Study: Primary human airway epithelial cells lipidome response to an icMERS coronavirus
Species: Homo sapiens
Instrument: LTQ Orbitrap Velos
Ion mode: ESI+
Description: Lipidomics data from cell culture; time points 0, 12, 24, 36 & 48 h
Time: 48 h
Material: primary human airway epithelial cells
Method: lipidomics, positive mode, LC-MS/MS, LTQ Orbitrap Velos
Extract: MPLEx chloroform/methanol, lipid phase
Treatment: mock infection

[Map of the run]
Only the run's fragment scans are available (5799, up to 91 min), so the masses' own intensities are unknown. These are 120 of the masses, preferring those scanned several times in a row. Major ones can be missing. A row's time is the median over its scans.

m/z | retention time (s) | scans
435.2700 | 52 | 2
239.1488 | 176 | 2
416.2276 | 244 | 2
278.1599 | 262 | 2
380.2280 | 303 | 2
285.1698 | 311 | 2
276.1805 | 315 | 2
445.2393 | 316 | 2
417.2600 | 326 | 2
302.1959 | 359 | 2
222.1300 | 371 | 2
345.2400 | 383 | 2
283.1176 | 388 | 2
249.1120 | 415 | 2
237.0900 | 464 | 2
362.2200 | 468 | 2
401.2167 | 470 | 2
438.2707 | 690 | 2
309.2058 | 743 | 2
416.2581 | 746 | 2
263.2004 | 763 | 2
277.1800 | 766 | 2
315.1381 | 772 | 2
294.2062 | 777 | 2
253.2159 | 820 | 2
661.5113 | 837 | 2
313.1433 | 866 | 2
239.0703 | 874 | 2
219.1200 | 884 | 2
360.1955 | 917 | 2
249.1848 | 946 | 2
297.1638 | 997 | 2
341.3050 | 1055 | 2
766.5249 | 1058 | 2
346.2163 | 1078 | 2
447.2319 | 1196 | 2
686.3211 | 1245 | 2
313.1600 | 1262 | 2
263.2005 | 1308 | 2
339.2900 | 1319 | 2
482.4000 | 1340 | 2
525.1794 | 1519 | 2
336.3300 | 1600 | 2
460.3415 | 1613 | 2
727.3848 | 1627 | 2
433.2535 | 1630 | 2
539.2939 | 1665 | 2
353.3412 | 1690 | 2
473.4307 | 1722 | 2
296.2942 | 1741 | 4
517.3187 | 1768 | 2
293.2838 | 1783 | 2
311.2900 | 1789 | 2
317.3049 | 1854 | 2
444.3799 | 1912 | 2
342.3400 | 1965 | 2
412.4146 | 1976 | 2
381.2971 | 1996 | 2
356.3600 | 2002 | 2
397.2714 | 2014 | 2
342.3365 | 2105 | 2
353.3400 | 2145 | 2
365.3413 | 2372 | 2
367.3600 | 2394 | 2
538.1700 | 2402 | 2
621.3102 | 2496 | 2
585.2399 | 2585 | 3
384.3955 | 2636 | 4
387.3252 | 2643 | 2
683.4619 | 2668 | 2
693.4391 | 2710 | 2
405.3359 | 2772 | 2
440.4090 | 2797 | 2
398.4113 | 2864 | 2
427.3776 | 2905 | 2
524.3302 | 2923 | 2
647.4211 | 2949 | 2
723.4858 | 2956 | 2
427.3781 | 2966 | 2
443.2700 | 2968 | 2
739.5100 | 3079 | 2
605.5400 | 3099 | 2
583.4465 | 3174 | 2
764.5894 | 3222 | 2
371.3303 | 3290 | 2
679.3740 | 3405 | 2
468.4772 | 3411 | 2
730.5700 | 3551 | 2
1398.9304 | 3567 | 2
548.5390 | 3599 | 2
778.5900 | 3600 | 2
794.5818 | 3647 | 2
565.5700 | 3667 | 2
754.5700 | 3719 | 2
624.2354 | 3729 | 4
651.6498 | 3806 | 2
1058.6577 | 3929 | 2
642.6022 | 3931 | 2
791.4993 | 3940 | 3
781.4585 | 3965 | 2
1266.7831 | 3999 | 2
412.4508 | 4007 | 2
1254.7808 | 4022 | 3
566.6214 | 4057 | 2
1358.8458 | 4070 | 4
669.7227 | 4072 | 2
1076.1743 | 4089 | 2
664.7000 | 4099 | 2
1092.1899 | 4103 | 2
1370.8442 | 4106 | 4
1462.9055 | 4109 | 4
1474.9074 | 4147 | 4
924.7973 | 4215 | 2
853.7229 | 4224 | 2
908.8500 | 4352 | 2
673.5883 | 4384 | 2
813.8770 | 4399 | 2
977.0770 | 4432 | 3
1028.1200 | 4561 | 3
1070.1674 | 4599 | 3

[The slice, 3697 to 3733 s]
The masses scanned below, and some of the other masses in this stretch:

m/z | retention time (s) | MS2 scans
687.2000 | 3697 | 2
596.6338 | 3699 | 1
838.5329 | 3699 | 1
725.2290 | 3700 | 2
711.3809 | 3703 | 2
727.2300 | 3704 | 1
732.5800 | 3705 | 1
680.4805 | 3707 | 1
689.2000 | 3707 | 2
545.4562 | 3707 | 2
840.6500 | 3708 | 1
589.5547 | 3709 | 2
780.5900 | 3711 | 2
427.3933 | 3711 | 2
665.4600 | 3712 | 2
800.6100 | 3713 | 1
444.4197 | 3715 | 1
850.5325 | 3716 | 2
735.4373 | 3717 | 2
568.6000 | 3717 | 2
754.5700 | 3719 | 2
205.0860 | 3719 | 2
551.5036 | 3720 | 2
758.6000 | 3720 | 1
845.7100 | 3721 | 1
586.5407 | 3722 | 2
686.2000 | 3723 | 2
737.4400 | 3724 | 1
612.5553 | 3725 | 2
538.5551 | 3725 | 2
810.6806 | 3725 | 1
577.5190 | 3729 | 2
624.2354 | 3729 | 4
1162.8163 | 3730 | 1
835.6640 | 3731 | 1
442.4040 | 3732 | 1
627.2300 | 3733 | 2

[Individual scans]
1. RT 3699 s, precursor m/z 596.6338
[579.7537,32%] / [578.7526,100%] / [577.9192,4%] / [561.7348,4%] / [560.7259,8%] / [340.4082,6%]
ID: Tentative composition C39H82NO2+.

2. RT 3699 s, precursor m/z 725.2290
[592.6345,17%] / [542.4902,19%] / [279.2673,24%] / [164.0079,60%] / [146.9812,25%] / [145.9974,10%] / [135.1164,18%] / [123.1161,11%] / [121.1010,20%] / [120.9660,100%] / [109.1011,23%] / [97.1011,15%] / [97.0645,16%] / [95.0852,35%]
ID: Low-mass fragments fit 135.1164 C10H15+, 123.1161 C9H15+, 121.1010 C9H13+, 109.1011 C8H13+, 97.1011 C7H13+, 95.0852 C7H11+. No confident formula. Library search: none.

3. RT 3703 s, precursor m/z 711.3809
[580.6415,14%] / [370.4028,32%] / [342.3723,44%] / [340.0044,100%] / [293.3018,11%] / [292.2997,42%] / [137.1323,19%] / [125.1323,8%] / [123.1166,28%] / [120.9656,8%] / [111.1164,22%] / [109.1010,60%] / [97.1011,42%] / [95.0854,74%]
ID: Low-mass fragments fit 137.1323 C10H17+, 125.1323 C9H17+, 123.1166 C9H15+, 111.1164 C8H15+, 109.1010 C8H13+, 97.1011 C7H13+, 95.0854 C7H11+. No confident formula. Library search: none.

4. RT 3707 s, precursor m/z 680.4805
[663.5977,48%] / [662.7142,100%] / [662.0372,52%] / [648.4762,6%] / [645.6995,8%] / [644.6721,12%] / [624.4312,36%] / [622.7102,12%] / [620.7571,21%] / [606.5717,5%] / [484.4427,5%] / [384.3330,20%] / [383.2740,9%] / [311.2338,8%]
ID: Tentative composition C42H67NO4P+. Another ion of the same compound would help confirm this.

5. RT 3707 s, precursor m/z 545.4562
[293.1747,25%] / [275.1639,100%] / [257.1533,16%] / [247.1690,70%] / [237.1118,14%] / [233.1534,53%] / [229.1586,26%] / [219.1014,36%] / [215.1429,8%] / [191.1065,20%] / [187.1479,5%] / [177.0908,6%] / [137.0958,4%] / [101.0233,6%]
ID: Tentative composition C35H61O4+.
Peaks: 101.0233 C4H5O3+; 177.0908 C11H13O2+; 187.1479 C14H19+; 191.1065 C12H15O2+; 215.1429 C15H19O+; 219.1014 C13H15O3+; 229.1586 C16H21O+; 233.1534 C15H21O2+; 237.1118 C13H17O4+; 247.1690 C16H23O2+; 257.1533 C17H21O2+; 275.1639 C17H23O3+; 293.1747 C17H25O4+

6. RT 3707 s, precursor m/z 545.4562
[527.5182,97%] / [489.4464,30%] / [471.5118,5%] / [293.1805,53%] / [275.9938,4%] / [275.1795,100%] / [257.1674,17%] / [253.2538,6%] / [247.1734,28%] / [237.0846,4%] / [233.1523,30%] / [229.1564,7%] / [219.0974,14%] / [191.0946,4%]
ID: Tentative composition C35H61O4+. Much of the strong signal is not assigned to this ion.

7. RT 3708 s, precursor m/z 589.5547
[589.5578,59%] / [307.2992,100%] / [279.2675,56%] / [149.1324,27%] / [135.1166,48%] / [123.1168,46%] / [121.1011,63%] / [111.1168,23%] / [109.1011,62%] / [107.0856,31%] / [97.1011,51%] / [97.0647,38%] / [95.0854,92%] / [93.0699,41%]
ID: The ion is C39H73O3+.
Peaks: 93.0699 C7H9+; 95.0854 C7H11+; 97.0647 C6H9O+; 97.1011 C7H13+; 107.0856 C8H11+; 109.1011 C8H13+; 111.1168 C8H15+; 121.1011 C9H13+; 123.1168 C9H15+; 135.1166 C10H15+; 149.1324 C11H17+; 279.2675 C19H35O+; 307.2992 C21H39O+; 589.5578 C39H73O3+ precursor

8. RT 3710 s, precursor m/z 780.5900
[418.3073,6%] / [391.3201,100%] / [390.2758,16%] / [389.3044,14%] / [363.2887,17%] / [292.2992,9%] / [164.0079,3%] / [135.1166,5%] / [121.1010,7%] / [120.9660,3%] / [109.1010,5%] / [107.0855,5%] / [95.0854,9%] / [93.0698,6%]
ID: C45H83NO7P+; most likely C45H82NO7P as [M+H]+. No structure assigned.
Peaks: 93.0698 C7H9+; 95.0854 C7H11+; 107.0855 C8H11+; 109.1010 C8H13+; 121.1010 C9H13+; 135.1166 C10H15+; 292.2992 C20H38N+; 363.2887 C23H39O3+; 389.3044 C25H41O3+; 390.2758 C20H41NO4P+; 391.3201 C25H43O3+; 418.3073 C22H45NO4P+

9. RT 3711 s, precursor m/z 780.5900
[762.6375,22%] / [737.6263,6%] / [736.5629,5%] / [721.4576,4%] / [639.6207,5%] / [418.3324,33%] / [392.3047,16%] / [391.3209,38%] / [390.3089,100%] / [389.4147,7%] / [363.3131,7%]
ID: Tentative composition C45H83NO7P+. Much of the strong signal is not assigned to this ion.

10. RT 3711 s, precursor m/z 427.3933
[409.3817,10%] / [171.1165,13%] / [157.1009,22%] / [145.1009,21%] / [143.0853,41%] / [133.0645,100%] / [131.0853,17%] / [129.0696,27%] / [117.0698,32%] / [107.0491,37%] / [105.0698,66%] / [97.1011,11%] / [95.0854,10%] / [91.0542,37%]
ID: The ion is C30H51O+.
Peaks: 91.0542 C7H7+; 95.0854 C7H11+; 97.1011 C7H13+; 105.0698 C8H9+; 107.0491 C7H7O+; 117.0698 C9H9+; 129.0696 C10H9+; 131.0853 C10H11+; 133.0645 C9H9O+; 143.0853 C11H11+; 145.1009 C11H13+; 157.1009 C12H13+; 171.1165 C13H15+; 409.3817 C30H49+

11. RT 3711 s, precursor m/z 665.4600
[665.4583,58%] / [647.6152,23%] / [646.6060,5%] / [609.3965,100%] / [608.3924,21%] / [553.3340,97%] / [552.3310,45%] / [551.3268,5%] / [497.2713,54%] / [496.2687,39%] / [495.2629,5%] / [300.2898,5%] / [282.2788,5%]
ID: Tentative composition C42H64O4P+. What was isolated is the M+2 isotope of that ion.

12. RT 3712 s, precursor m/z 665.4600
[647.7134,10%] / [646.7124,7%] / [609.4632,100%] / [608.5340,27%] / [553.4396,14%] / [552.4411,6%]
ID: Tentative composition C42H64O4P+. What was isolated is the M+2 isotope of that ion.

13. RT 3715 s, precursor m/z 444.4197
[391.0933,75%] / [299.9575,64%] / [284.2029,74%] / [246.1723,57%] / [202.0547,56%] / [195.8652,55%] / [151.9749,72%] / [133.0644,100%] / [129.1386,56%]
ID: Tentative composition C30H54NO+.

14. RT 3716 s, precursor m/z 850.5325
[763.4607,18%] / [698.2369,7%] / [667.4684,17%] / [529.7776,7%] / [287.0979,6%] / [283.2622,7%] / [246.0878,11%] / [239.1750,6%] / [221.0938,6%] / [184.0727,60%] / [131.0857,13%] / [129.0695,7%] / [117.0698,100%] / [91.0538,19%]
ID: [M+H]+ of PC 42:12, C50H76NO8P (rule-based lipid annotation).
Peaks: 91.0538 C7H7+; 117.0698 C9H9+; 129.0695 C10H9+; 131.0857 C10H11+; 184.0727 C5H15NO4P+; 221.0938 C9H18O4P+; 246.0878 C10H17NO4P+; 283.2622 C18H35O2+

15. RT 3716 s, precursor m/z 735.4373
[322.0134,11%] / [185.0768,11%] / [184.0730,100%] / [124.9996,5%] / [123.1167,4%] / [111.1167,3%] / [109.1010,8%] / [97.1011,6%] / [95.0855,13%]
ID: Low-mass fragments fit 109.1010 C8H13+, 97.1011 C7H13+, 95.0855 C7H11+. No confident formula. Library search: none.

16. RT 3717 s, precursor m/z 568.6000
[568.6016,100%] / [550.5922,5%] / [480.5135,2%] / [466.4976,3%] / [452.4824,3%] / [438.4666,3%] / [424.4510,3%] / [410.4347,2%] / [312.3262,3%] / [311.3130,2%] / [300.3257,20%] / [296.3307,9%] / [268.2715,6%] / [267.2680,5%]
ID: Best formula C37H77NO2 as [M+H]+; not identified further.
Peaks: 267.2680 C18H35O+; 296.3307 C20H42N+; 300.3257 C19H42NO+; 312.3262 C20H42NO+; 410.4347 C27H56NO+; 424.4510 C28H58NO+; 438.4666 C29H60NO+; 452.4824 C30H62NO+; 466.4976 C31H64NO+; 480.5135 C32H66NO+; 550.5922 C37H76NO+; 568.6016 C37H78NO2+ precursor

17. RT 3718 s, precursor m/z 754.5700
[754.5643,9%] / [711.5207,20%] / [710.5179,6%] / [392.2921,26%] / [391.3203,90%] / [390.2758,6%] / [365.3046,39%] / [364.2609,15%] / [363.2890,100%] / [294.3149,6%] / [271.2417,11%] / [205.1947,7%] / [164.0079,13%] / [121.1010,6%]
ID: Lipid PE O-38:4 (C43H80NO7P, [M+H]+), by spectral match.
Peaks: 121.1010 C9H13+; 205.1947 C15H25+; 271.2417 C20H31+; 294.3149 C20H40N+; 363.2890 C23H39O3+; 364.2609 C18H39NO4P+; 365.3046 C23H41O3+; 391.3203 C25H43O3+; 392.2921 C20H43NO4P+

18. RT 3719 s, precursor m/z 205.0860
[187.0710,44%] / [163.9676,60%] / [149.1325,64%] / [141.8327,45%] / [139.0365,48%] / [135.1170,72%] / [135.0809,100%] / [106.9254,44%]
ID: Tentative composition C12H13O3+.

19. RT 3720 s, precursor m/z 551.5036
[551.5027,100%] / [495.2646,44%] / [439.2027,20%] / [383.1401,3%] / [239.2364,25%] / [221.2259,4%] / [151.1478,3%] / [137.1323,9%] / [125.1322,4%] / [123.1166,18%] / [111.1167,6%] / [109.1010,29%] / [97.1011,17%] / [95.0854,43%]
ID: The ion is C35H67O4+.
Peaks: 95.0854 C7H11+; 97.1011 C7H13+; 109.1010 C8H13+; 111.1167 C8H15+; 123.1166 C9H15+; 125.1322 C9H17+; 137.1323 C10H17+; 151.1478 C11H19+; 221.2259 C16H29+; 239.2364 C16H31O+; 551.5027 C35H67O4+ precursor

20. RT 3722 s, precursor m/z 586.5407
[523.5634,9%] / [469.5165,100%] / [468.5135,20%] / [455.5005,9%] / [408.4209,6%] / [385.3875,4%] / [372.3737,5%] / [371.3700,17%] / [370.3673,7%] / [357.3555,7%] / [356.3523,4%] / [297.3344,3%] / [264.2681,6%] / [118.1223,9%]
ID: Tentative composition C35H72NO5+. This scan alone may not settle the call.

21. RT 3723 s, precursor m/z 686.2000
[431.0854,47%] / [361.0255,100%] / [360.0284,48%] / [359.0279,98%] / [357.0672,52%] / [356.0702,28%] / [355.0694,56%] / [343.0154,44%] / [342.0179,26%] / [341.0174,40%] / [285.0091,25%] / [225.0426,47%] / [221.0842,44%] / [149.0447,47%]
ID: Reads as siloxane background ion.

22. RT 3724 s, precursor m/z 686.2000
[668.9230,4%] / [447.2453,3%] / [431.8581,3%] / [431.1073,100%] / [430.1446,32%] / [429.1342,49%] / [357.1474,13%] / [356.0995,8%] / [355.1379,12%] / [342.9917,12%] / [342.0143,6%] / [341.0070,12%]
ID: Reads as siloxane background ion. This scan alone may not settle the call.

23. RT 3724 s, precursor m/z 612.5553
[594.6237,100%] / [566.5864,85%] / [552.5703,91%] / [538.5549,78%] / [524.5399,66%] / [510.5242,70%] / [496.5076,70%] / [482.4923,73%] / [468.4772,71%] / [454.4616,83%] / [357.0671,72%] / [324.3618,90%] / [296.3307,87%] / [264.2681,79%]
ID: The ion is C37H74NO5+.
Peaks: 264.2681 C18H34N+; 296.3307 C20H42N+; 324.3618 C22H46N+; 454.4616 C29H60NO2+; 468.4772 C30H62NO2+; 482.4923 C31H64NO2+; 496.5076 C32H66NO2+; 510.5242 C33H68NO2+; 524.5399 C34H70NO2+; 538.5549 C35H72NO2+

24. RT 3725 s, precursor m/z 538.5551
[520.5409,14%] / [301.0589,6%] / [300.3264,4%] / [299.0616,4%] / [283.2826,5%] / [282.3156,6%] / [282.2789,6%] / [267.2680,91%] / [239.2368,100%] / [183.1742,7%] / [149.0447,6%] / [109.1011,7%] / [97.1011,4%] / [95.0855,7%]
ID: The ion is C35H72NO2+.
Peaks: 95.0855 C7H11+; 97.1011 C7H13+; 109.1011 C8H13+; 183.1742 C12H23O+; 239.2368 C16H31O+; 267.2680 C18H35O+; 282.2789 C18H36NO+; 282.3156 C19H40N+; 300.3264 C19H42NO+

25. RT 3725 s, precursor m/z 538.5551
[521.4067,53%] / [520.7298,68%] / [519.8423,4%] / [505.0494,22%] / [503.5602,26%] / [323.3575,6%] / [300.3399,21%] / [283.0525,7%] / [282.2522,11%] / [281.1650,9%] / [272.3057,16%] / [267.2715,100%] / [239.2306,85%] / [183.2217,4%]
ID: The ion is C35H72NO2+. This scan alone may not settle the call. Much of the strong signal is not assigned to this ion.

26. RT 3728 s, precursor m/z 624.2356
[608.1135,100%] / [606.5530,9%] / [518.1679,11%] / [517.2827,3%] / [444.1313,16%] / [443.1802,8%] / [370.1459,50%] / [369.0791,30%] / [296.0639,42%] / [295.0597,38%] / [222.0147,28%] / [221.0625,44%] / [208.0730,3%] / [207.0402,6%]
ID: Reads as siloxane background ion. This scan alone may not settle the call.

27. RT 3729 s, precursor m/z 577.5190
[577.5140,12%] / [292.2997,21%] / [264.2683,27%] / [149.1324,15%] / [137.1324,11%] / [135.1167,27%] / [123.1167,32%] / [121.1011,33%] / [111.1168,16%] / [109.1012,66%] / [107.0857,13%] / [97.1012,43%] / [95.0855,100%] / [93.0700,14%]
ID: C37H69O4+; most likely C37H70O5 as [M+H-H2O]+. No structure assigned.
Peaks: 93.0700 C7H9+; 95.0855 C7H11+; 97.1012 C7H13+; 107.0857 C8H11+; 109.1012 C8H13+; 111.1168 C8H15+; 121.1011 C9H13+; 123.1167 C9H15+; 135.1167 C10H15+; 137.1324 C10H17+; 149.1324 C11H17+; 577.5140 C37H69O4+ precursor

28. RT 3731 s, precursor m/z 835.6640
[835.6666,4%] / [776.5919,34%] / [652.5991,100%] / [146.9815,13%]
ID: Lipid SM 42:2;O2 (C47H93N2O6P, [M+Na]+); chains and positions are not fixed.
Peaks: 146.9815 C2H5NaO4P+; 776.5919 C44H84NNaO6P+; 835.6666 C47H93N2NaO6P+ precursor

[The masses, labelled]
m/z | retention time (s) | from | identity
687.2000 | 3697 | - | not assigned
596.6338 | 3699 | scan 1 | tentatively C39H82NO2+
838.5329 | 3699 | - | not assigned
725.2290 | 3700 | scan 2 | not assigned
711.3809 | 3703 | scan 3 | not assigned
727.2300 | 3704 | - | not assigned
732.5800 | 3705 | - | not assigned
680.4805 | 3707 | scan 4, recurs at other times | tentatively C42H67NO4P+ (perhaps background, or a peak's tail)
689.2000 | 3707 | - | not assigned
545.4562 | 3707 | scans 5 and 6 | tentatively C35H61O4+
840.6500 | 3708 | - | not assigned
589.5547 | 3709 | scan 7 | C39H73O3+
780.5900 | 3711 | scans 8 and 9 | probably C45H82NO7P [M+H]+
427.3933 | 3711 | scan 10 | C30H51O+
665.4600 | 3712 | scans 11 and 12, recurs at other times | perhaps an isotope peak of C42H64O4P+ (perhaps background, or a peak's tail)
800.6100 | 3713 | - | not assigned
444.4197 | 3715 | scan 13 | tentatively C30H54NO+
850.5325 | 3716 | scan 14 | PC 42:12, C50H76NO8P [M+H]+
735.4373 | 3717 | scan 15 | not assigned
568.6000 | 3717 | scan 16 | probably C37H77NO2 [M+H]+
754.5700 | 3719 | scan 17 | putatively PE O-38:4, C43H80NO7P [M+H]+
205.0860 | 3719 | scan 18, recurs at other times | tentatively C12H13O3+ (perhaps background, or a peak's tail)
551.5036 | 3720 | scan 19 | C35H67O4+
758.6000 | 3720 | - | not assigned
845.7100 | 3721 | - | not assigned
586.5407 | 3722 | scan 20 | tentatively C35H72NO5+
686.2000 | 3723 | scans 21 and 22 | probably a siloxane background ion
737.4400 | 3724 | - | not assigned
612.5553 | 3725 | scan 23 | C37H74NO5+
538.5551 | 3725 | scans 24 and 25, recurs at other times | C35H72NO2+ (perhaps background, or a peak's tail)
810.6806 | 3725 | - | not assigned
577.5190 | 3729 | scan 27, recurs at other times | probably C37H70O5 [M+H-H2O]+ (perhaps background, or a peak's tail)
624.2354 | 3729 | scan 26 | probably a siloxane background ion
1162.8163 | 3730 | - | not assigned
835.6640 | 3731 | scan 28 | SM 42:2;O2, C47H93N2O6P [M+Na]+
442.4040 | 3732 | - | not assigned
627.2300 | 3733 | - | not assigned